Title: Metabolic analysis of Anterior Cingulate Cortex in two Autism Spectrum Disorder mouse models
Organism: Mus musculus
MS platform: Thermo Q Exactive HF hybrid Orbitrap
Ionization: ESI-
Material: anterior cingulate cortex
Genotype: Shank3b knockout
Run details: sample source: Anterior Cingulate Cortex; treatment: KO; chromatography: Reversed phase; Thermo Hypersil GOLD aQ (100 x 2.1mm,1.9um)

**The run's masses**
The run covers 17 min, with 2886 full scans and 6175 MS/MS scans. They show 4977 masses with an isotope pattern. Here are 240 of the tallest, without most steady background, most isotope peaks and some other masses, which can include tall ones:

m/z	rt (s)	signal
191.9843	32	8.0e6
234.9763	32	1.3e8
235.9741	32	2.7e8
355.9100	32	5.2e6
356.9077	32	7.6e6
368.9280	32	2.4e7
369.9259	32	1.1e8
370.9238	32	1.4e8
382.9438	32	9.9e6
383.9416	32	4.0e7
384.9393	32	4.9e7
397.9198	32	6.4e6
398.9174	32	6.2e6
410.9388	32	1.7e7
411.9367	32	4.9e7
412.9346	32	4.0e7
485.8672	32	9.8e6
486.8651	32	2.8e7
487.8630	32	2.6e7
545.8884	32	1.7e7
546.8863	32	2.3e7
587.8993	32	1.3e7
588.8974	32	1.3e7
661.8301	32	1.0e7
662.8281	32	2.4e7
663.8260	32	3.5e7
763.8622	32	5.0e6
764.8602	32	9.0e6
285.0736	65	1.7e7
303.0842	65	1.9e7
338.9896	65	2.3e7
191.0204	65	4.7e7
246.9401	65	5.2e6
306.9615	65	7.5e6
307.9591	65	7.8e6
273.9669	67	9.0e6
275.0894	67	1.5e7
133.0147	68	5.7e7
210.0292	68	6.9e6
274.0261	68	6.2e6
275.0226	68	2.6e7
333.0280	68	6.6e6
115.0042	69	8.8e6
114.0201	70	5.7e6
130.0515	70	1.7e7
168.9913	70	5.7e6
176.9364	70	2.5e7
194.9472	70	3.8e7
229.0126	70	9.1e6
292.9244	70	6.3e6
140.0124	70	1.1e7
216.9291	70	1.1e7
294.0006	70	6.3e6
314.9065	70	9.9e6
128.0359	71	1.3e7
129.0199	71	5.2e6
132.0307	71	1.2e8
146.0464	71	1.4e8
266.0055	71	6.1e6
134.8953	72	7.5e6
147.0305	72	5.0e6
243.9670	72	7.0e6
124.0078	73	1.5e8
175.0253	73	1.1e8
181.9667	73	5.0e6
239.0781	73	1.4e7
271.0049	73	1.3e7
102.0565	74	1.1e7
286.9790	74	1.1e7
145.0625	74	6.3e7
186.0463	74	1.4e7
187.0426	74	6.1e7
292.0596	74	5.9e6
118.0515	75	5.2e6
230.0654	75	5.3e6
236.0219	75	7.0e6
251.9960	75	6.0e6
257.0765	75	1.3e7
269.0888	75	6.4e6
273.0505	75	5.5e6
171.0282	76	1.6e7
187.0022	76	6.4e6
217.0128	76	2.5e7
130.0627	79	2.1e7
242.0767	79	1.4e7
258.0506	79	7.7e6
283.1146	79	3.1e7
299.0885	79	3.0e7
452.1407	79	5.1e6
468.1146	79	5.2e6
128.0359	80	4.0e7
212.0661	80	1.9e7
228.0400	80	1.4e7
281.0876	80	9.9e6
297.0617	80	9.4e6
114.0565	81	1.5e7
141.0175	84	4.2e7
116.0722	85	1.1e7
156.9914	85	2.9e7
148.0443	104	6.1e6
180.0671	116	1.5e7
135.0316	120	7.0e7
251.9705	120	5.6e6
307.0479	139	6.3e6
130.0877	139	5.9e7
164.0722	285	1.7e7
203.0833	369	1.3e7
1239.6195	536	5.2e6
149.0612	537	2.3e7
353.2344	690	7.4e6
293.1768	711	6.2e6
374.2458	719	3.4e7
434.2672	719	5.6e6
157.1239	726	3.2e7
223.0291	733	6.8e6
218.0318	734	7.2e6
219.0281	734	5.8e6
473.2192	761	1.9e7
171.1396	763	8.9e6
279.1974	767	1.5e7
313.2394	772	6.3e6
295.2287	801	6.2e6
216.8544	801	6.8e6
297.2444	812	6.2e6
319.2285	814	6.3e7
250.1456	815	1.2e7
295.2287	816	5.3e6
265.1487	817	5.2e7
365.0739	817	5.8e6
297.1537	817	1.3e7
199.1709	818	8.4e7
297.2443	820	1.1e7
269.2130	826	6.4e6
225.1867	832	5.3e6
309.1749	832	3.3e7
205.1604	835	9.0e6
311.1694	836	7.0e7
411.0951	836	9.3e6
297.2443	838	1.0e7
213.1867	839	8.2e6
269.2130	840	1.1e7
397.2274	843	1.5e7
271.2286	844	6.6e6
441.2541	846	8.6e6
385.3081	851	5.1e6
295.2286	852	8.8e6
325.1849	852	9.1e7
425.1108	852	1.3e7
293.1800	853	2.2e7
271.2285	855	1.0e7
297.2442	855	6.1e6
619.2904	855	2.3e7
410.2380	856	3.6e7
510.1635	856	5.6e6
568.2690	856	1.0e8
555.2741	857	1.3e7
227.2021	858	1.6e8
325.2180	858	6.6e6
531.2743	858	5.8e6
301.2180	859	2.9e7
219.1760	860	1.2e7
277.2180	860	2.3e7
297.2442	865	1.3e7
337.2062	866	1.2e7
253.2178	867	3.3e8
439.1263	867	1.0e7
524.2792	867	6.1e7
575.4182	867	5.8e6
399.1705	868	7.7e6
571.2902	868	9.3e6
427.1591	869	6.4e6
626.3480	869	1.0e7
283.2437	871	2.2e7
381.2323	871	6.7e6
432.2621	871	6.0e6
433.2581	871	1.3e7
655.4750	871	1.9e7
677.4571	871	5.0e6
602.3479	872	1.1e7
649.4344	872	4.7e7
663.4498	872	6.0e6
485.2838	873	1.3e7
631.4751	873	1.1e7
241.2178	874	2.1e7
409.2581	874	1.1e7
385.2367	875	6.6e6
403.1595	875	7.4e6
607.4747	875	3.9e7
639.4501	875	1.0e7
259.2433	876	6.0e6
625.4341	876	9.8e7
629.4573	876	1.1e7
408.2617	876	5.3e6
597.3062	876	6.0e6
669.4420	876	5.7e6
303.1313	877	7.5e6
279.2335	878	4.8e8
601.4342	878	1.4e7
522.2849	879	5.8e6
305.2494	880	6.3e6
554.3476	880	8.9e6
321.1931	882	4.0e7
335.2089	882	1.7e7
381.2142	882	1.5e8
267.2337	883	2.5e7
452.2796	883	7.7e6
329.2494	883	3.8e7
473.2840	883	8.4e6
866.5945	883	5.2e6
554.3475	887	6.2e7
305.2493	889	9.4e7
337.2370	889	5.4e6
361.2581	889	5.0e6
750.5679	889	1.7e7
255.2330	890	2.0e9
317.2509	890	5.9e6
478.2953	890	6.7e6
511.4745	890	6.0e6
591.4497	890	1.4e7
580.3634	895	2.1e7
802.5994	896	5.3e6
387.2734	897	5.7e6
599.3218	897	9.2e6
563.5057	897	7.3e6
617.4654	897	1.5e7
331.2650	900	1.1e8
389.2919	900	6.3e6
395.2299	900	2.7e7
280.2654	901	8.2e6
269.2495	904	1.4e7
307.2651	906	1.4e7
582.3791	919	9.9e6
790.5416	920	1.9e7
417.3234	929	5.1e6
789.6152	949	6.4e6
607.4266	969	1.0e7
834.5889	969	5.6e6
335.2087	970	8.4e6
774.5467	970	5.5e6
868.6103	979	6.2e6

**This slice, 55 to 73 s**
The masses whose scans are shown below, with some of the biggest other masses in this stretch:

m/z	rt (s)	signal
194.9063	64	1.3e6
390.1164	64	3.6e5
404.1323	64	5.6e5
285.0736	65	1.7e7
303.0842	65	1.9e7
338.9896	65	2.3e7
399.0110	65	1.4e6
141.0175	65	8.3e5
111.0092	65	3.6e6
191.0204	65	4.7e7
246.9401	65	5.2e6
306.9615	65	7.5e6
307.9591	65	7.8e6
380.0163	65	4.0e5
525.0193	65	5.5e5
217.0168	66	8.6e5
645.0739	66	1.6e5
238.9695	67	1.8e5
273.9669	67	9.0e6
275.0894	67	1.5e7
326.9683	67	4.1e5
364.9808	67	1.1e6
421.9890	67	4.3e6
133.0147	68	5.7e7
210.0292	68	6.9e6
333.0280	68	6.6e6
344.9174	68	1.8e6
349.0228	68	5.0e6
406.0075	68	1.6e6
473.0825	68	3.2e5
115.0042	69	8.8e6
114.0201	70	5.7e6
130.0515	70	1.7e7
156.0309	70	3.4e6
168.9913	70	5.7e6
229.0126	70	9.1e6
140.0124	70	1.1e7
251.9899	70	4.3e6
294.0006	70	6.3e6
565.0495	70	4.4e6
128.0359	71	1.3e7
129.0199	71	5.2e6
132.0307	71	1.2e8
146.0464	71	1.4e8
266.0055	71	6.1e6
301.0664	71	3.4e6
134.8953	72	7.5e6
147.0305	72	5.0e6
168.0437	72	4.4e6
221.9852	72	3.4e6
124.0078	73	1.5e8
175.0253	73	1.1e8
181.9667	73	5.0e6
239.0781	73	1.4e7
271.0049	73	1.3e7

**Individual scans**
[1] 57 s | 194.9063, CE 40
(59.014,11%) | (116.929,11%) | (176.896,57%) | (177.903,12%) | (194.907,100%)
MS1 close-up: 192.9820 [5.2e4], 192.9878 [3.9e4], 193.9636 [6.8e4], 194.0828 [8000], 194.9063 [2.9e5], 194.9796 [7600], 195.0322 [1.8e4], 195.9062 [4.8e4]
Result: Reads as inorganic or metal-containing ion. (p = 0.80)

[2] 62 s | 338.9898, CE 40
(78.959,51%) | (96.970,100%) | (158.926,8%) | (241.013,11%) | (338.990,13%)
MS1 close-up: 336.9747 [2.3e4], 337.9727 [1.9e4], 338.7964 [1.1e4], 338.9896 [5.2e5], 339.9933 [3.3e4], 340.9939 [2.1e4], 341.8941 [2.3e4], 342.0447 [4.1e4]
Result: C6H13O12P2-; most likely C6H14O12P2 as [M-H]-. No structure assigned. (p = 0.99).
Assigned peaks:
- 338.990 C6H13O12P2- (precursor)
- 241.013 C6H10O8P-
- 96.970 H2O4P-
- 78.959 O3P-

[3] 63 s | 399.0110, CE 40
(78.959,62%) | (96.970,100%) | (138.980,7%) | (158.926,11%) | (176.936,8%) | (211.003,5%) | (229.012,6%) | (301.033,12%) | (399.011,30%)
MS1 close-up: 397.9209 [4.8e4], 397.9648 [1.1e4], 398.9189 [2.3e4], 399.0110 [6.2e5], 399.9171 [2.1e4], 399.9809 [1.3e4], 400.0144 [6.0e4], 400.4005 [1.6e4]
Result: Comes out with scan 2, and the two masses fit one molecule, C6H14O12P2, as [M-H]- there and [M+CH3COO]- here. The ion is then C8H17O14P2-.
Assigned peaks:
- 399.011 C8H17O14P2- (precursor)
- 211.003 C5H8O7P-
- 138.980 C2H4O5P-
- 96.970 H2O4P-
- 78.959 O3P-
Possible structures for C8H18O14P2 [M-H]- (probability):
- 19% O=C(C(O)C(O)COP(=O)(O)O)C(O)C(O)C(O)COP(=O)(O)O (in silico)
- 4% O=P(O)(O)OCC(O)C(O)C1OC(OP(=O)(O)O)C(O)C(O)C1O
- 77% something else

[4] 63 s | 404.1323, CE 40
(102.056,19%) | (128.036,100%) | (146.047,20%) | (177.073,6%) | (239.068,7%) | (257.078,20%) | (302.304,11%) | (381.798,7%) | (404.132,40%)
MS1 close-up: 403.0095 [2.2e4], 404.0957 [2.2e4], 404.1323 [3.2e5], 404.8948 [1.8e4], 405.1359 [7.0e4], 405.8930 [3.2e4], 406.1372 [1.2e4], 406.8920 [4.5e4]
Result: C15H22N3O10-; most likely C15H23N3O10 as [M-H]-. No structure assigned. (p = 0.97).
Assigned peaks:
- 404.132 C15H22N3O10- (precursor)
- 239.068 C10H11N2O5-
- 146.047 C5H8NO4-
- 128.036 C5H6NO3-
- 102.056 C4H8NO2-
Possible structures for C15H23N3O10 [M-H]- (probability):
- 25% H-Glu-Glu-Glu-OH, NC(CCC(=O)O)C(=O)NC(CCC(=O)O)C(=O)NC(CCC(=O)O)C(=O)O
- 18% H-gamma-Glu-gamma-Glu-Glu-OH, NC(CCC(=O)NC(CCC(=O)NC(CCC(=O)O)C(=O)O)C(=O)O)C(=O)O
- 9% NC(CCC(=O)NC(CCC(=O)O)C(=O)NC(CCC(=O)O)C(=O)O)C(=O)O
- 4% NC(CCC(=O)O)C(=O)NC(CCC(=O)NC(CCC(=O)O)C(=O)O)C(=O)O
- 4% NC(CCC(=O)O)C(=O)OC(=O)CCC(N)C(=O)OC(=O)C(N)CCC(=O)O
- 40% something else

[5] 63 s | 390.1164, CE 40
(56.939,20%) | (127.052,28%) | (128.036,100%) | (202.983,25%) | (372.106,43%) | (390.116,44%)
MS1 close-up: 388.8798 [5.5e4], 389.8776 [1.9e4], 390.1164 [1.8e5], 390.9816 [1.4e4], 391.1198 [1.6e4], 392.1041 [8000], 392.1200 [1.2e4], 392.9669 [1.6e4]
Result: Ion formula probably C14H20N3O10-. (p = 0.55).
Assigned peaks:
- 390.116 C14H20N3O10- (precursor)
- 372.106 C14H18N3O9-
- 202.983 C4HN3O7-•
- 128.036 C5H6NO3-
- 127.052 C5H7N2O2-

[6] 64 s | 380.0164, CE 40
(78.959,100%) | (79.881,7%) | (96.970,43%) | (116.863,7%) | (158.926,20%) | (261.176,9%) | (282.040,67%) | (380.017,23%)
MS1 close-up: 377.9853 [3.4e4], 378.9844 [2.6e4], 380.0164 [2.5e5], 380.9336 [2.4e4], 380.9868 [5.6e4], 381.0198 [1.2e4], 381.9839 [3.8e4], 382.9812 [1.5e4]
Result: The ion is C8H16NO12P2-. (p = 0.98).
Assigned peaks:
- 380.017 C8H16NO12P2- (precursor)
- 282.040 C8H13NO8P-
- 96.970 H2O4P-
- 78.959 O3P-

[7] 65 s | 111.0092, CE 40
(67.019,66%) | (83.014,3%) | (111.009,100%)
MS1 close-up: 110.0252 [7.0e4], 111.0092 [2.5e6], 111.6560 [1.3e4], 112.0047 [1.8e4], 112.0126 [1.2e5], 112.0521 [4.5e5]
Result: The ion is C5H3O3-. (p = 1.00).
Assigned peaks:
- 111.009 C5H3O3- (precursor)
- 83.014 C4H3O2-
- 67.019 C4H3O-

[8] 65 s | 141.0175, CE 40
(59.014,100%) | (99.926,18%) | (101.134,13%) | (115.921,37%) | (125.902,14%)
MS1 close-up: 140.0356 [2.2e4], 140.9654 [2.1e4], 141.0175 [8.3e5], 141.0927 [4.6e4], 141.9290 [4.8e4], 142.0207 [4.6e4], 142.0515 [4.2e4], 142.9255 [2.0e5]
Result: No annotation.

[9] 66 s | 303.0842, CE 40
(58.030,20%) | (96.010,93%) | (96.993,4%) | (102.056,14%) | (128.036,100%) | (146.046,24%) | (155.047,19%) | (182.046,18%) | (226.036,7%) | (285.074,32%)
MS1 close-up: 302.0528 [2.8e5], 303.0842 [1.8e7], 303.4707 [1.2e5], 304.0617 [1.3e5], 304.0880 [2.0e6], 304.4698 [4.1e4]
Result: C11H16N2O8, seen as [M-H]-. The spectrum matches spaglumic acid, CC(=O)NC(CC(=O)O)C(=O)NC(CCC(=O)O)C(=O)O (MSI level 2).
Assigned peaks:
- 285.074 C11H13N2O7-
- 226.036 C9H8NO6-
- 182.046 C8H8NO4-
- 155.047 C6H7N2O3-
- 146.046 C5H8NO4- from *NC(CCC(=O)O)C(=O)O
- 128.036 C5H6NO3- from *C(CC(=O)O)NC(C)=O
- 102.056 C4H8NO2-
- 96.993 C4HO3-
- 96.010 C4H2NO2-
- 58.030 C2H4NO-

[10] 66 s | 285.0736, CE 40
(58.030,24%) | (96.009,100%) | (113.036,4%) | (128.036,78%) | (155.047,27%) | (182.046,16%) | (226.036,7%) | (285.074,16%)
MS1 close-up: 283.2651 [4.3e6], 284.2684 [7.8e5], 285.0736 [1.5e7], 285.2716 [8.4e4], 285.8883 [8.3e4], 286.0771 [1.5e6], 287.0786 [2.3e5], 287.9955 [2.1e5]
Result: Appears at about the same time as scan 9, and together they fit one molecule, C11H16N2O8, as [M-H]- there and [M-H-H2O]- here. So this ion is probably C11H13N2O7-.
Assigned peaks:
- 285.074 C11H13N2O7- (precursor)
- 226.036 C9H8NO6-
- 182.046 C8H8NO4-
- 155.047 C6H7N2O3-
- 128.036 C5H6NO3-
- 113.036 C4H5N2O2-
- 96.009 C4H2NO2-
- 58.030 C2H4NO-

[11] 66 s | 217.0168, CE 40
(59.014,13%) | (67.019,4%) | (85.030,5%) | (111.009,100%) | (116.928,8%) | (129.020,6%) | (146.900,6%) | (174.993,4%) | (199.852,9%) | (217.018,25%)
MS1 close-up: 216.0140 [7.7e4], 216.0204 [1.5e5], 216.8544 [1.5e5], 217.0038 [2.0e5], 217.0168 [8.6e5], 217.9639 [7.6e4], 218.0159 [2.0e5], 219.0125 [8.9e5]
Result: No annotation.

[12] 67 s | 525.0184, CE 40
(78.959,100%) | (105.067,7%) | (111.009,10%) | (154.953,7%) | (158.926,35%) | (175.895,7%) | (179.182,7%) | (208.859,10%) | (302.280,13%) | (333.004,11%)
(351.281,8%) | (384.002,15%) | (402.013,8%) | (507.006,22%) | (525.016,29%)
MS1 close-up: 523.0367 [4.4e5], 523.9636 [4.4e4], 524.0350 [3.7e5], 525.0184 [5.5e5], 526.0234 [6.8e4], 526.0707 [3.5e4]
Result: Unknown.

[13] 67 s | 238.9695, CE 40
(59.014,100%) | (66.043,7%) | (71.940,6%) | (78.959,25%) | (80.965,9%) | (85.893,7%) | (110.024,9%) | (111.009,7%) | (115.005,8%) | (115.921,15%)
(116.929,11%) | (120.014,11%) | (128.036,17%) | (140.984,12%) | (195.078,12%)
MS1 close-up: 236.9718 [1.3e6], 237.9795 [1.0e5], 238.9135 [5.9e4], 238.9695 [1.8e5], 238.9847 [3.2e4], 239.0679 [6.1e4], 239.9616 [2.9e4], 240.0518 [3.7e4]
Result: Candidate ion formulas, none certain: C6H7O6S2- 0.29.

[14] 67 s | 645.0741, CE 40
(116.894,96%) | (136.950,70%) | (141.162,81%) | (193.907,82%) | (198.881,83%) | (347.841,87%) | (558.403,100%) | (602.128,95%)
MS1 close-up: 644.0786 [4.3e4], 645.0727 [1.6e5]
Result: Reads as inorganic or metal-containing ion. (p = 0.65)

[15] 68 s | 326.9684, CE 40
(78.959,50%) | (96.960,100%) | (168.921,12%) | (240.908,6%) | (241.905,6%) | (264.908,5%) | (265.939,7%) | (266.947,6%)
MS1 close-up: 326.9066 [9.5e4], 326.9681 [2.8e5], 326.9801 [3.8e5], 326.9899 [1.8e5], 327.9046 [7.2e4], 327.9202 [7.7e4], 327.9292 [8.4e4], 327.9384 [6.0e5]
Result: Reads as inorganic or metal-containing ion. (p = 0.65) The spectrum may be mixed.

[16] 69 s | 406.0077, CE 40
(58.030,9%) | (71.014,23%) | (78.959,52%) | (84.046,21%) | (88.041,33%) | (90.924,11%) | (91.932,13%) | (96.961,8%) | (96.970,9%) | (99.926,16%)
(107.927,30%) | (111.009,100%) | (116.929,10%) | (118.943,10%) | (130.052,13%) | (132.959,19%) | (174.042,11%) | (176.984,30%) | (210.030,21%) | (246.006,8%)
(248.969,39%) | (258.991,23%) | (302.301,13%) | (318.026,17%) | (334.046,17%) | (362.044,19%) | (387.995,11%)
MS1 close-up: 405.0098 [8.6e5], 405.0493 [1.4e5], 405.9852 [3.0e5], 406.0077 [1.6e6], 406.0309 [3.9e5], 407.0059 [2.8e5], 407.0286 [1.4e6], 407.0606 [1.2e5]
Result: Unassigned.

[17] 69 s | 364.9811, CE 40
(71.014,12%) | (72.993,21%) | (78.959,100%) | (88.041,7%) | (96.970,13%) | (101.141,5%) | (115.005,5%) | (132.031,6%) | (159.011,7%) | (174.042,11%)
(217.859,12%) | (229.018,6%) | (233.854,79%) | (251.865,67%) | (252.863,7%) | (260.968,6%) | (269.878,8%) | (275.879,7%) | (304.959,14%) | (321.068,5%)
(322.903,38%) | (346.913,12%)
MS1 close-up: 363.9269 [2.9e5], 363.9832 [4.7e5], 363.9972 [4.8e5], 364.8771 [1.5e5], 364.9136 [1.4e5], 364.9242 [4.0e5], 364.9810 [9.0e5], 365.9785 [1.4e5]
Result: Reads as inorganic or metal-containing ion. (p = 0.65)

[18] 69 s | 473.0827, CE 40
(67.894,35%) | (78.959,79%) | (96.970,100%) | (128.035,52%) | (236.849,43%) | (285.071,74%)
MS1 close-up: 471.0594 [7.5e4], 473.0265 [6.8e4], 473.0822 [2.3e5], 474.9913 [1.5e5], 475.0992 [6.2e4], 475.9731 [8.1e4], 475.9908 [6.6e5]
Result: Reads as inorganic or metal-containing ion. (p = 0.65)

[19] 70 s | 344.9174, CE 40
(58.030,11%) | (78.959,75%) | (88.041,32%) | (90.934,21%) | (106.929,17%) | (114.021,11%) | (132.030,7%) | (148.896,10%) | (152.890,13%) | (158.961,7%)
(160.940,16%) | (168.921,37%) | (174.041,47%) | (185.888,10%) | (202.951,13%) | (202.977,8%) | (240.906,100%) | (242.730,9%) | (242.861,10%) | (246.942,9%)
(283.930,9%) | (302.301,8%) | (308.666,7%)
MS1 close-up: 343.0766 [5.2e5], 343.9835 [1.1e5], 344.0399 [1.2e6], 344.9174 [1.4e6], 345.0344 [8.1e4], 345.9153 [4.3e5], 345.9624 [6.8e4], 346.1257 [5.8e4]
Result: Reads as inorganic or metal-containing ion. (p = 0.80)

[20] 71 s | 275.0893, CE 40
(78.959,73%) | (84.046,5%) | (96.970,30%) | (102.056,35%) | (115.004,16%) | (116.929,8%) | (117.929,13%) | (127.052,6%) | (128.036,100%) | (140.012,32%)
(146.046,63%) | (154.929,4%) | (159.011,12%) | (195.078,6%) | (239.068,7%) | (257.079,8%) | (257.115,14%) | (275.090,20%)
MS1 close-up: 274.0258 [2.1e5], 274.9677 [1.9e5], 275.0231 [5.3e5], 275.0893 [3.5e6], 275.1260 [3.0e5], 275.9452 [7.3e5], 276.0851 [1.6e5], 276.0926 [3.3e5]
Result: The ion is C10H15N2O7-. (p = 1.00).
Assigned peaks:
- 275.090 C10H15N2O7- (precursor)
- 257.079 C10H13N2O6-
- 239.068 C10H11N2O5-
- 195.078 C9H11N2O3-
- 146.046 C5H8NO4-
- 140.012 C6H4O4-•
- 128.036 C5H6NO3-
- 127.052 C5H7N2O2-
- 115.004 C4H3O4-
- 102.056 C4H8NO2-
- 84.046 C4H6NO-

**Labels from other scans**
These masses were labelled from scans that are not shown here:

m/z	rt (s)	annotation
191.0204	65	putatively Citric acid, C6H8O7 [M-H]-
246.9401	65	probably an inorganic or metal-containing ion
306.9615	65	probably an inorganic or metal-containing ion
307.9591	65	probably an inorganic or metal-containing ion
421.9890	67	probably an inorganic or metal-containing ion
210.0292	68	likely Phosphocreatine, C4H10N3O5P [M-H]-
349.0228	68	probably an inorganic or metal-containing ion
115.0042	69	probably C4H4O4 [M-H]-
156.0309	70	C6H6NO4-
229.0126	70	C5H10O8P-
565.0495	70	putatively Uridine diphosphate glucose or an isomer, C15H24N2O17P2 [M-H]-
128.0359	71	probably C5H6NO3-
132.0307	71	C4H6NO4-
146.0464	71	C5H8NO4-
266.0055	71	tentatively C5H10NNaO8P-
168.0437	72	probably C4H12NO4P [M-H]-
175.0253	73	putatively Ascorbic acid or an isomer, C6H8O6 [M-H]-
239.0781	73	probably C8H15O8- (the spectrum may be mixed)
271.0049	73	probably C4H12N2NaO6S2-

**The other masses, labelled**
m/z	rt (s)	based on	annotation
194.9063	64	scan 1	probably an inorganic or metal-containing ion
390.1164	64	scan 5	tentatively C14H20N3O10-
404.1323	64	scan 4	probably C15H23N3O10 [M-H]-
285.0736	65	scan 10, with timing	probably [M-H-H2O]- of the molecule that gives 303.0842 (putatively spaglumic acid)
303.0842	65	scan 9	putatively spaglumic acid, C11H16N2O8 [M-H]-
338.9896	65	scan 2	probably C6H14O12P2 [M-H]-
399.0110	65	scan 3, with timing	probably [M+CH3COO]- of the molecule that gives 338.9896 (C6H14O12P2)
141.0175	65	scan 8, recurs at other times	unlabelled (perhaps background, or a peak's tail)
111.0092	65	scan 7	C5H3O3-
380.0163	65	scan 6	C8H16NO12P2-
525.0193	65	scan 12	unlabelled
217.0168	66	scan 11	unlabelled
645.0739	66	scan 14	probably an inorganic or metal-containing ion
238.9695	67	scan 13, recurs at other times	unlabelled (perhaps background, or a peak's tail)
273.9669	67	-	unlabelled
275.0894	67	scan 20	C10H15N2O7-
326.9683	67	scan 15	probably an inorganic or metal-containing ion
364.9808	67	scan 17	probably an inorganic or metal-containing ion
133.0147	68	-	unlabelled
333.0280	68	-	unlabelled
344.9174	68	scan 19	probably an inorganic or metal-containing ion
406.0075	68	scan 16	unlabelled
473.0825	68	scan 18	probably an inorganic or metal-containing ion
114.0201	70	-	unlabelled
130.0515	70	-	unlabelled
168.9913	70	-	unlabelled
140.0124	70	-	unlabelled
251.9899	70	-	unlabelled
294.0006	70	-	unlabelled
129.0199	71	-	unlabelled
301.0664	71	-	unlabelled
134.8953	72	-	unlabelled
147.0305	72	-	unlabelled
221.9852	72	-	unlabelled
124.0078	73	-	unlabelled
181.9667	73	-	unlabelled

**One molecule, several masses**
- At 65 s, 2 masses probably come from one molecule, putatively spaglumic acid (C11H16N2O8): 303.0842 [M-H]- and 285.0736 [M-H-H2O]-.
- At 65 s, 2 masses probably come from one molecule, C6H14O12P2: 338.9896 [M-H]- and 399.0110 [M+CH3COO]-.